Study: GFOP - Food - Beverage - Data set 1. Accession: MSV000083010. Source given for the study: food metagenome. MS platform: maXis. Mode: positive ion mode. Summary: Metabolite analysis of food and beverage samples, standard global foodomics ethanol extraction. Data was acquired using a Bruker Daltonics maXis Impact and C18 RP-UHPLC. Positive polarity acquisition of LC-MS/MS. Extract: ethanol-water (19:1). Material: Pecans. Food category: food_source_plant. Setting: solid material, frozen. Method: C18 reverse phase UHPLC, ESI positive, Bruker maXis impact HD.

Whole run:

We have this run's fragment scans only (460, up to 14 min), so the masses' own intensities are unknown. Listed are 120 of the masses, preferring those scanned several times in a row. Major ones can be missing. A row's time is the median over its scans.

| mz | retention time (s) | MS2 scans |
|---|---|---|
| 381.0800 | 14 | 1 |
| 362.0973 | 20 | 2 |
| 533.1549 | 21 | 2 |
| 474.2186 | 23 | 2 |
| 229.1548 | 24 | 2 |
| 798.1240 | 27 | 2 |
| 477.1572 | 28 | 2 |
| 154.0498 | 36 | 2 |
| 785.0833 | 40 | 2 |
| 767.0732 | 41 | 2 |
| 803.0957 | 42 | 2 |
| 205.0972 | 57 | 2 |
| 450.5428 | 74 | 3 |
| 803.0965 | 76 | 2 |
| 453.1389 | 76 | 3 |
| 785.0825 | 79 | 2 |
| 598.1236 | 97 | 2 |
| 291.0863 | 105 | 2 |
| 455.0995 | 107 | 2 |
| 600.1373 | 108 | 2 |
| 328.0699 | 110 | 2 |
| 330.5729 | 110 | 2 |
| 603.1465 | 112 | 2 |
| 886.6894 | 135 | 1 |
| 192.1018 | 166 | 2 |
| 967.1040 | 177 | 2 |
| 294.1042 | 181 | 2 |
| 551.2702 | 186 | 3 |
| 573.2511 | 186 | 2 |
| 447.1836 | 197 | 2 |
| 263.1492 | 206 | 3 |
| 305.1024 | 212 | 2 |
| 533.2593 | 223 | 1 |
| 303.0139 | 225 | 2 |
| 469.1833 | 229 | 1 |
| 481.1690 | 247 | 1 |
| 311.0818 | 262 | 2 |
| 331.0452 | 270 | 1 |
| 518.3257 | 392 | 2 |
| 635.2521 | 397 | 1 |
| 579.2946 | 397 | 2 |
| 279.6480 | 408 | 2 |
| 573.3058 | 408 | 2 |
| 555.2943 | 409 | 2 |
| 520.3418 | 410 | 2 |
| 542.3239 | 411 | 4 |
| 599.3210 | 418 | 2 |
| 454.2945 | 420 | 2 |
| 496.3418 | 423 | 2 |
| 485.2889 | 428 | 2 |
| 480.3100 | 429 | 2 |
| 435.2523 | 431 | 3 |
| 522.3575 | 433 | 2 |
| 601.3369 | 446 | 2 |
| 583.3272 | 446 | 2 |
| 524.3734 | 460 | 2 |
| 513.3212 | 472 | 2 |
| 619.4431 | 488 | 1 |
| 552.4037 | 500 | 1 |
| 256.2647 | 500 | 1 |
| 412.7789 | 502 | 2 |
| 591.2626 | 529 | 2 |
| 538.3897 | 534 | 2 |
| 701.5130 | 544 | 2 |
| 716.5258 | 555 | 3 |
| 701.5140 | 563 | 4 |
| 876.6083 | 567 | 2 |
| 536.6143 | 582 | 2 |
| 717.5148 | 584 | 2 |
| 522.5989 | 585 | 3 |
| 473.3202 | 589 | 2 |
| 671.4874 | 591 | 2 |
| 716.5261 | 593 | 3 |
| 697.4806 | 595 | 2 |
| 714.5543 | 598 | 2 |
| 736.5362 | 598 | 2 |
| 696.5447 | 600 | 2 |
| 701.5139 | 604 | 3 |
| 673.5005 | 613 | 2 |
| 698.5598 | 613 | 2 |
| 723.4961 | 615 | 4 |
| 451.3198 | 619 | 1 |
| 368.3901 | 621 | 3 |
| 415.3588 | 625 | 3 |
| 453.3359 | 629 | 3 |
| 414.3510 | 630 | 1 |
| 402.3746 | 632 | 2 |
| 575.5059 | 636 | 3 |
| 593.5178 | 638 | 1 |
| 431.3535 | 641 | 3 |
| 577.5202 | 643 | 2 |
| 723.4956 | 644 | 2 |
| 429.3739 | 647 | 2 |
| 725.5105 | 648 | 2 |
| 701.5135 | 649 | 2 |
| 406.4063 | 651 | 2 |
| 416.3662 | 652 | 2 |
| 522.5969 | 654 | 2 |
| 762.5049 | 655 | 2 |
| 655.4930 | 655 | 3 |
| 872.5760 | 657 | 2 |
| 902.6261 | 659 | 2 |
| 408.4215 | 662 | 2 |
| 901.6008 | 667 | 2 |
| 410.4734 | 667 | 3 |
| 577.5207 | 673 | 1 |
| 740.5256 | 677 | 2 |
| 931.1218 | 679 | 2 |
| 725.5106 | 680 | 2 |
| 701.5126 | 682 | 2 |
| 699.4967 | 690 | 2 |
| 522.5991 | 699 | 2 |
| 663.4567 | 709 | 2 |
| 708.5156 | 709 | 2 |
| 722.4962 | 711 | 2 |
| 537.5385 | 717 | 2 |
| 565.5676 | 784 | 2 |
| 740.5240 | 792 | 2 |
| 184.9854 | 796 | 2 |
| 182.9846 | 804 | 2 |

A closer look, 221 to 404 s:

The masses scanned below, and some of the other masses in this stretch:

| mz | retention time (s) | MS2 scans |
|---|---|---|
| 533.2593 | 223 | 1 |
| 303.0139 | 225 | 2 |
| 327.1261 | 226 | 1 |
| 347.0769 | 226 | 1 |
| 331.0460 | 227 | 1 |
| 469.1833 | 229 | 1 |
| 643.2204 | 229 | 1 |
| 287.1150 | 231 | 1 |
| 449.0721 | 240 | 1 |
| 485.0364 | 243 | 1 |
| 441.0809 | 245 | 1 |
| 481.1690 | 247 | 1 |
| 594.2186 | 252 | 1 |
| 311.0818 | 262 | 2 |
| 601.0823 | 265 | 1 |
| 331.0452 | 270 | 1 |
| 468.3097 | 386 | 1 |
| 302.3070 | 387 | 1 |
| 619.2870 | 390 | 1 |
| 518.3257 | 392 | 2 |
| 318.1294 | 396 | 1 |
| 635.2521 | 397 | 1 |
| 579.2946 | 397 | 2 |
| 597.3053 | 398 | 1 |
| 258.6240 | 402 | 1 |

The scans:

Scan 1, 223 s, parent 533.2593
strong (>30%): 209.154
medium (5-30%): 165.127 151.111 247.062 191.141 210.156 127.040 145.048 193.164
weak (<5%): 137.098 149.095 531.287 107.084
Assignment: Ion C25H41O12+, likely [M+H]+ of C25H40O12; structure open. Confidence 0.97. Likely class: Fatty Acyls.
Annotated peaks: m/z 127.040 C6H7O3+ | m/z 149.095 C10H13O+ | m/z 151.111 C10H15O+ | m/z 165.127 C11H17O+ | m/z 209.154 C13H21O2+ | m/z 247.062 C13H11O5+

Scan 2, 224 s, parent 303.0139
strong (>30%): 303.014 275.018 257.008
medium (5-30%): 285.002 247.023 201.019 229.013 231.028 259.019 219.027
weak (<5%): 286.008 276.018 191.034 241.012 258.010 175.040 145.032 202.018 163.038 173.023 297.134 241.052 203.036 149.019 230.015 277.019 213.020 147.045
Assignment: [M+H]+ of Ellagic acid (C14H6O8); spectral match. O=c1oc2c(O)c(O)cc3c(=O)oc4c(O)c(O)cc1c4c23. Belongs to Phenylpropanoids and polyketides > Tannins.
Annotated peaks: m/z 203.036 C11H7O4+ loss of C3O4 | m/z 231.028 C12H7O5+ loss of C2O3 | m/z 247.023 C12H7O6+ loss of C2O2 | m/z 275.018 C13H7O7+ loss of CO | m/z 303.014 C14H7O8+ precursor

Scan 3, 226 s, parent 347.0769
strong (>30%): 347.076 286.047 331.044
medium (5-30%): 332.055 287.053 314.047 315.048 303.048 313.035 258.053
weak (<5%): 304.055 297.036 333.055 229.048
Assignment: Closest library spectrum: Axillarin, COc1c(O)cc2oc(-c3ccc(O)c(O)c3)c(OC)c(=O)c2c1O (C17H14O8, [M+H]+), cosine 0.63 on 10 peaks; too weak to name it. Tentative formulas, best first: C17H15O8+ 0.88. If right, neutral C17H14O8, [M+H]+. If C17H15O8+: fragments: 331.044 C16H11O8+, 315.048 C16H11O7+, 313.035 C16H9O7+, 303.048 C15H11O7+, 229.048 C13H9O4+. Neutral losses: CH4O to 315.048.

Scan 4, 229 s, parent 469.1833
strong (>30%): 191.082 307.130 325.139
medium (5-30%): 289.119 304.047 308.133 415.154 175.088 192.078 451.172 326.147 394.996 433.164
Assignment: Best ion formula, uncertain: C21H29N2O10+. Confidence 0.85.
Annotated peaks: m/z 175.088 C10H11N2O+ | m/z 191.082 C10H11N2O2+ | m/z 289.119 C15H17N2O4+ loss of C6H12O6 | m/z 307.130 C15H19N2O5+ loss of C6H10O5 | m/z 325.139 C15H21N2O6+ loss of C6H8O4 | m/z 415.154 C21H23N2O7+ loss of 3 H2O | m/z 433.164 C21H25N2O8+ loss of 2 H2O | m/z 451.172 C21H27N2O9+ loss of H2O

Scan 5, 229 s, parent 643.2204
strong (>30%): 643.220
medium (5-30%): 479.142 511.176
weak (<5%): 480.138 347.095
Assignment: Ion C27H40NaO16+, likely [M+Na]+ of C27H40O16; structure open. Confidence 0.75.
Annotated peaks: m/z 347.095 C12H20NaO10+ | m/z 479.142 C19H27O14+ loss of C8H13NaO2 | m/z 511.176 C22H32NaO12+ loss of C5H8O4 | m/z 643.220 C27H40NaO16+ precursor
Ranked candidates for C27H40O16 [M+Na]+: C=CCc1ccc(OC2OC(COC3OC(CO)C(O)C(O)C3O)C(O)C(O)C2OC2OCC(O)C(O)C2O)c(OC)c1 (in silico), p=0.05 | C=CCc1ccc(OC2OC(COC3OCC(O)C(O)C3O)C(O)C(O)C2OC2OC(CO)C(O)C(O)C2O)c(OC)c1, p=0.05 | something else, p=0.90

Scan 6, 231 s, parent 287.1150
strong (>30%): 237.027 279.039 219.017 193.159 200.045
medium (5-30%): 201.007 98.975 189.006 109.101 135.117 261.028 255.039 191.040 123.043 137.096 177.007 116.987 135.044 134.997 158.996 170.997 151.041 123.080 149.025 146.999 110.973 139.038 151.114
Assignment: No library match. No confident formula. By mass alone: 135.117 C10H15+, 109.101 C8H13+.

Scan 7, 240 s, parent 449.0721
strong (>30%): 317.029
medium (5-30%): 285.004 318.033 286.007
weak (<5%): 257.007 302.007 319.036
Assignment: [M+H]+ of C20H16O12; a weak lead is COc1c(O)cc2c(=O)oc3c(O)c(OC4OCC(O)C(O)C4O)cc4c(=O)oc1c2c34 or something close to it. Confidence 0.52. Likely class: Tannins.
Annotated peaks: m/z 317.029 C15H9O8+ loss of C5H8O4
Ranked candidates for C20H16O12 [M+H]+: COc1c(O)cc2c(=O)oc3c(O)c(OC4OCC(O)C(O)C4O)cc4c(=O)oc1c2c34, p=0.25 | something else, p=0.75

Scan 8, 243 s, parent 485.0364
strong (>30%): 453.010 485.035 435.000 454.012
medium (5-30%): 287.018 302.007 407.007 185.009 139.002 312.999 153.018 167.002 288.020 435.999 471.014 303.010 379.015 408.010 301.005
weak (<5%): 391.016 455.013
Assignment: Best ion formula, uncertain: C22H13O13+. Confidence 0.66.
Annotated peaks: m/z 153.018 C7H5O4+ | m/z 185.009 C7H5O6+ | m/z 485.035 C22H13O13+ precursor
Ranked candidates for C22H12O13 [M+H]+: COC(=O)c1cc(O)c(O)c(O)c1-c1c(O)c(O)c2oc(=O)c3cc(O)c(O)c4oc(=O)c1c2c43, p=0.25 | something else, p=0.75

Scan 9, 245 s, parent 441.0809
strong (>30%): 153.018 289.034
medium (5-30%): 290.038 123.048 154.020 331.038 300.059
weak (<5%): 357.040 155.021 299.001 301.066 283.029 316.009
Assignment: Likely Kaempferol-3-O-arabinoside, O=c1c(OC2OCC(O)C(O)C2O)c(-c2ccc(O)cc2)oc2cc(O)cc(O)c12 or a close isomer (C20H18O10, [M+Na]+). Confidence 0.80. Likely class: Flavonoids. Another ion of the same compound would help confirm this.
Annotated peaks: m/z 153.018 C7H5O4+ | m/z 289.034 C14H9O7+ loss of C6H9NaO3

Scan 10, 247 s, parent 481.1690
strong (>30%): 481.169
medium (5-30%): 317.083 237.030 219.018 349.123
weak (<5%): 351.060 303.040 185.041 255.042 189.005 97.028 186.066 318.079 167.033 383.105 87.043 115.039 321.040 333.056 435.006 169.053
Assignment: Ion C21H30NaO11+, likely [M+Na]+ of C21H30O11; structure open. Another ion of the same compound would help confirm this. Confidence 0.79.
Annotated peaks: m/z 87.043 C4H7O2+ | m/z 97.028 C5H5O2+ | m/z 115.039 C5H7O3+ | m/z 185.041 C6H10NaO5+ | m/z 317.083 C11H18NaO9+ loss of C10H12O2 | m/z 333.056 C14H14NaO8+ loss of C7H16O3 | m/z 349.123 C16H22NaO7+ loss of C5H8O4 | m/z 481.169 C21H30NaO11+ precursor

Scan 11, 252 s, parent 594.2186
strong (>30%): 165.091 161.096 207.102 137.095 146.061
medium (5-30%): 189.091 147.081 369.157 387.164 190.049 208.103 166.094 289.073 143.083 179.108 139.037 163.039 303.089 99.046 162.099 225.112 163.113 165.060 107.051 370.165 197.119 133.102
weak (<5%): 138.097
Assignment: Likely CC(=CC=CCC(C)C(O)CC(=O)O)C(=O)OCC1OC(OC2(C(=O)O)CC(=O)Nc3ccccc32)C(O)C(O)C1O or a close isomer (C28H35NO13, [M+H]+). Confidence 0.73.
Annotated peaks: m/z 133.102 C10H13+ | m/z 137.095 C9H13O+ | m/z 146.061 C9H8NO+ | m/z 147.081 C10H11O+ | m/z 161.096 C11H13O+ | m/z 163.039 C9H7O3+ | m/z 165.091 C10H13O2+ | m/z 179.108 C11H15O2+ | m/z 189.091 C12H13O2+ | m/z 190.049 C10H8NO3+ | m/z 207.102 C12H15O3+ | m/z 225.112 C12H17O4+ | m/z 369.157 C18H25O8+ | m/z 370.165 C21H24NO5+ | m/z 387.164 C18H27O9+

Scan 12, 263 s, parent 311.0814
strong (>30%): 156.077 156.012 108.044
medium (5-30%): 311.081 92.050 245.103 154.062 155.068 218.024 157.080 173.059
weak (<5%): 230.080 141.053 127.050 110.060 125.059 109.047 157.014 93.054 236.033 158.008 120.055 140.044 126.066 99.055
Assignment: Likely Sulfadimethoxine, COc1cc(NS(=O)(=O)c2ccc(N)cc2)nc(OC)n1 (C12H14N4O4S, [M+H]+). Confidence 0.79. Likely class: Benzene and substituted derivatives.
Annotated peaks: m/z 92.050 C6H6N+ from *c1ccc(N)cc1 | m/z 108.044 C6H6NO+ | m/z 154.062 C6H8N3O2+ from *Nc1cc(OC)nc(OC)n1 | m/z 156.012 C6H6NO2S+ from *S(=O)(=O)c1ccc(N)cc1 | m/z 156.077 C6H10N3O2+ from *Nc1cc(OC)nc(OC)n1 | m/z 218.024 C6H8N3O4S+ from *S(=O)(=O)Nc1cc(OC)nc(OC)n1 | m/z 245.103 C12H13N4O2+ loss of H2O2S | m/z 311.081 C12H15N4O4S+ precursor
Ranked candidates for C12H14N4O4S [M+H]+: Sulfadimethoxine, COc1cc(NS(=O)(=O)c2ccc(N)cc2)nc(OC)n1, p=0.79 | sulphamoprine, COc1cc(OC)nc(NS(=O)(=O)c2ccc(N)cc2)n1, p=0.09 | Sulfadoxine, COc1ncnc(NS(=O)(=O)c2ccc(N)cc2)c1OC, p=0.05 | something else, p=0.07

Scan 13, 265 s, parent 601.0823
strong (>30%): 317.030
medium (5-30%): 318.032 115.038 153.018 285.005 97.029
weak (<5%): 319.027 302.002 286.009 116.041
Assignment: Best ion formula, uncertain: C27H21O16+. Confidence 0.72. Likely class: Tannins.
Annotated peaks: m/z 97.029 C5H5O2+ | m/z 115.038 C5H7O3+ | m/z 153.018 C7H5O4+ | m/z 317.030 C15H9O8+

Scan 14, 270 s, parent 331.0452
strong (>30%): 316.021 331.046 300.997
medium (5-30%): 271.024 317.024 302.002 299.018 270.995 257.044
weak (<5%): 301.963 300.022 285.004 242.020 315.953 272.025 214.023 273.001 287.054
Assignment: Ion C16H11O8+, likely [M+H]+ of C16H10O8; structure open. Confidence 0.97.
Annotated peaks: m/z 257.044 C14H9O5+ loss of C2H2O3 | m/z 316.021 C15H8O8+• | m/z 331.046 C16H11O8+ precursor
Ranked candidates for C16H10O8 [M+H]+: COc1cc(=O)c2oc(O)c3c(OC)cc(=O)c4oc(O)c1c2c34, p=0.07 | 3,4'-Di-O-methylellagic acid, COc1cc2c(=O)oc3c(OC)c(O)cc4c(=O)oc(c1O)c2c34, p=0.05 | COc1c(O)cc2c(=O)oc3c(OC)c(O)cc4c(=O)oc1c2c34, p=0.04 | COc1c(O)cc2oc3cc(O)c(OC)c4c(=O)oc(=O)c1c2c34, p=0.03 | something else, p=0.81

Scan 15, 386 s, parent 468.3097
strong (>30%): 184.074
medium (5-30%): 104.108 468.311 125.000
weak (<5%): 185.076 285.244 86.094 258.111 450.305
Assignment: [M+H]+ of LPC 14:0, C22H46NO7P (rule-based lipid annotation).
Annotated peaks: m/z 104.108 C5H14NO+ | m/z 125.000 C2H6O4P+ | m/z 184.074 C5H15NO4P+ | m/z 285.244 C17H33O3+ loss of C5H14NO4P | m/z 468.311 C22H47NO7P+ precursor

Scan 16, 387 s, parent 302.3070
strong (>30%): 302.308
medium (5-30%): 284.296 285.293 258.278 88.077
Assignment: Composition C18H40NO2+; not identified further. Confidence 1.00.
Annotated peaks: m/z 88.077 C4H10NO+ | m/z 258.278 C16H36NO+ loss of C2H4O | m/z 284.296 C18H38NO+ loss of H2O | m/z 302.308 C18H40NO2+ precursor

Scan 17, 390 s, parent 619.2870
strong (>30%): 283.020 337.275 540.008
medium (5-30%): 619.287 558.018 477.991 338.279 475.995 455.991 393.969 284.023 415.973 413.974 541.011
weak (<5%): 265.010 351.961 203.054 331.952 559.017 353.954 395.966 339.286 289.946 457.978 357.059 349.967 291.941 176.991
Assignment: Likely the lipid LPI 18:2 (C27H49O12P, [M+Na]+). Confidence 0.79.
Annotated peaks: m/z 337.275 C21H37O3+ | m/z 619.287 C27H49NaO12P+ precursor

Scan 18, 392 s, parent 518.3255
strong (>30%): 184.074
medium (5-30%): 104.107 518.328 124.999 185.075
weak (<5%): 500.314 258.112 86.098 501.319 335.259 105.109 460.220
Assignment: Lipid: LPC 18:3 (C26H48NO7P, [M+H]+). Double-bond position and branching are not determined.
Annotated peaks: m/z 104.107 C5H14NO+ | m/z 124.999 C2H6O4P+ | m/z 184.074 C5H15NO4P+ | m/z 500.314 C26H47NO6P+ loss of H2O | m/z 518.328 C26H49NO7P+ precursor

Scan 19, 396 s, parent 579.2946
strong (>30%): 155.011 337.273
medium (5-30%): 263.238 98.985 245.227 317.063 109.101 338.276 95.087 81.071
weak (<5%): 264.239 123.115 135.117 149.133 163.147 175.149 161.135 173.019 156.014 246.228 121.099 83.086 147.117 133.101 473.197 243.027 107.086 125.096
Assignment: Best ion formula, uncertain: C27H48O11P+. Confidence 0.80. Likely class: Glycerophospholipids.
Annotated peaks: m/z 95.087 C7H11+ | m/z 98.985 H4O4P+ | m/z 109.101 C8H13+ | m/z 155.011 C3H8O5P+ | m/z 245.227 C18H29+ | m/z 263.238 C18H31O+ | m/z 317.063 C9H18O10P+ | m/z 337.273 C21H37O3+

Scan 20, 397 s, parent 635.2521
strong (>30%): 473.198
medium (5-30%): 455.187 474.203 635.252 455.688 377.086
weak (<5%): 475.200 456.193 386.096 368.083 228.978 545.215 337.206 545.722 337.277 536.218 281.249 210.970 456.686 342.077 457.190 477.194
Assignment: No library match. No confident formula. Neutral losses: C6H10O5 to 473.198, C6H12O6 to 455.187.

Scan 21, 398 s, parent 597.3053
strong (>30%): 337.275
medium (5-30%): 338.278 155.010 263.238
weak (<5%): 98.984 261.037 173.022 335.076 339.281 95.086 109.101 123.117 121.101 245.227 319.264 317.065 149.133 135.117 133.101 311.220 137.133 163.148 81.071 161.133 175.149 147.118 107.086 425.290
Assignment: A weak lead: LPI 18:2, C27H49O12P, [M+H]+. Confidence 0.67.
Annotated peaks: m/z 98.984 H4O4P+ | m/z 155.010 C3H8O5P+ | m/z 261.037 C6H14O9P+ | m/z 263.238 C18H31O+ | m/z 337.275 C21H37O3+

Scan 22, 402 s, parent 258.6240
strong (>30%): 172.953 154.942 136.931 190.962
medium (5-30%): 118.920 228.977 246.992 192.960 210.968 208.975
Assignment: Likely inorganic or metal-containing ion. Confidence 0.80.

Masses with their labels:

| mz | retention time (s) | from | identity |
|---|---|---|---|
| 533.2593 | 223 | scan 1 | probably C25H40O12 [M+H]+ |
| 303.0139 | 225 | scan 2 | putatively Ellagic acid, C14H6O8 [M+H]+ |
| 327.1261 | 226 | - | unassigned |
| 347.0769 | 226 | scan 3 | unassigned |
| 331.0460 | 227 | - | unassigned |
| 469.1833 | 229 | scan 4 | tentatively C21H29N2O10+ |
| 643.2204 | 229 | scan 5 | probably C27H40O16 [M+Na]+ |
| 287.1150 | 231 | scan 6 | unassigned |
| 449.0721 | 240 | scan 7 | tentatively COc1c(O)cc2c(=O)oc3c(O)c(OC4OCC(O)C(O)C4O)cc4c(=O)oc1c2c34 or an isomer, C20H16O12 [M+H]+ |
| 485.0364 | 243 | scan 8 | tentatively C22H13O13+ |
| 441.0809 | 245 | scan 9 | likely Kaempferol-3-O-arabinoside or an isomer, C20H18O10 [M+Na]+ |
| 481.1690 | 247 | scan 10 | probably C21H30O11 [M+Na]+ |
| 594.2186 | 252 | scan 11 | likely CC(=CC=CCC(C)C(O)CC(=O)O)C(=O)OCC1OC(OC2(C(=O)O)CC(=O)Nc3ccccc32)C(O)C(O)C1O or an isomer, C28H35NO13 [M+H]+ |
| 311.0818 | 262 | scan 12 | likely Sulfadimethoxine, C12H14N4O4S [M+H]+, often an added standard |
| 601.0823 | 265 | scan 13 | tentatively C27H21O16+ |
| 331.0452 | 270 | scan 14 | probably C16H10O8 [M+H]+ |
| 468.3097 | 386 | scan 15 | LPC 14:0, C22H46NO7P [M+H]+ |
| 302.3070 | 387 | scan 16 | C18H40NO2+ |
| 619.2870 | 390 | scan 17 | likely LPI 18:2, C27H49O12P [M+Na]+ |
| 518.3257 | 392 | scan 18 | LPC 18:3, C26H48NO7P [M+H]+ |
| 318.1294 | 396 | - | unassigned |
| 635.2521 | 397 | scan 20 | unassigned |
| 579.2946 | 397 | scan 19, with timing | probably [M+H-H2O]+ of the molecule that gives 597.3053 (tentatively LPI 18:2) |
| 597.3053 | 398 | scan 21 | tentatively LPI 18:2, C27H49O12P [M+H]+ |
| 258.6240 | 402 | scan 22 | probably an inorganic or metal-containing ion |

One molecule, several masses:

- At 398 s, 2 masses probably come from one molecule, tentatively LPI 18:2 (C27H49O12P): 597.3053 [M+H]+ and 579.2946 [M+H-H2O]+.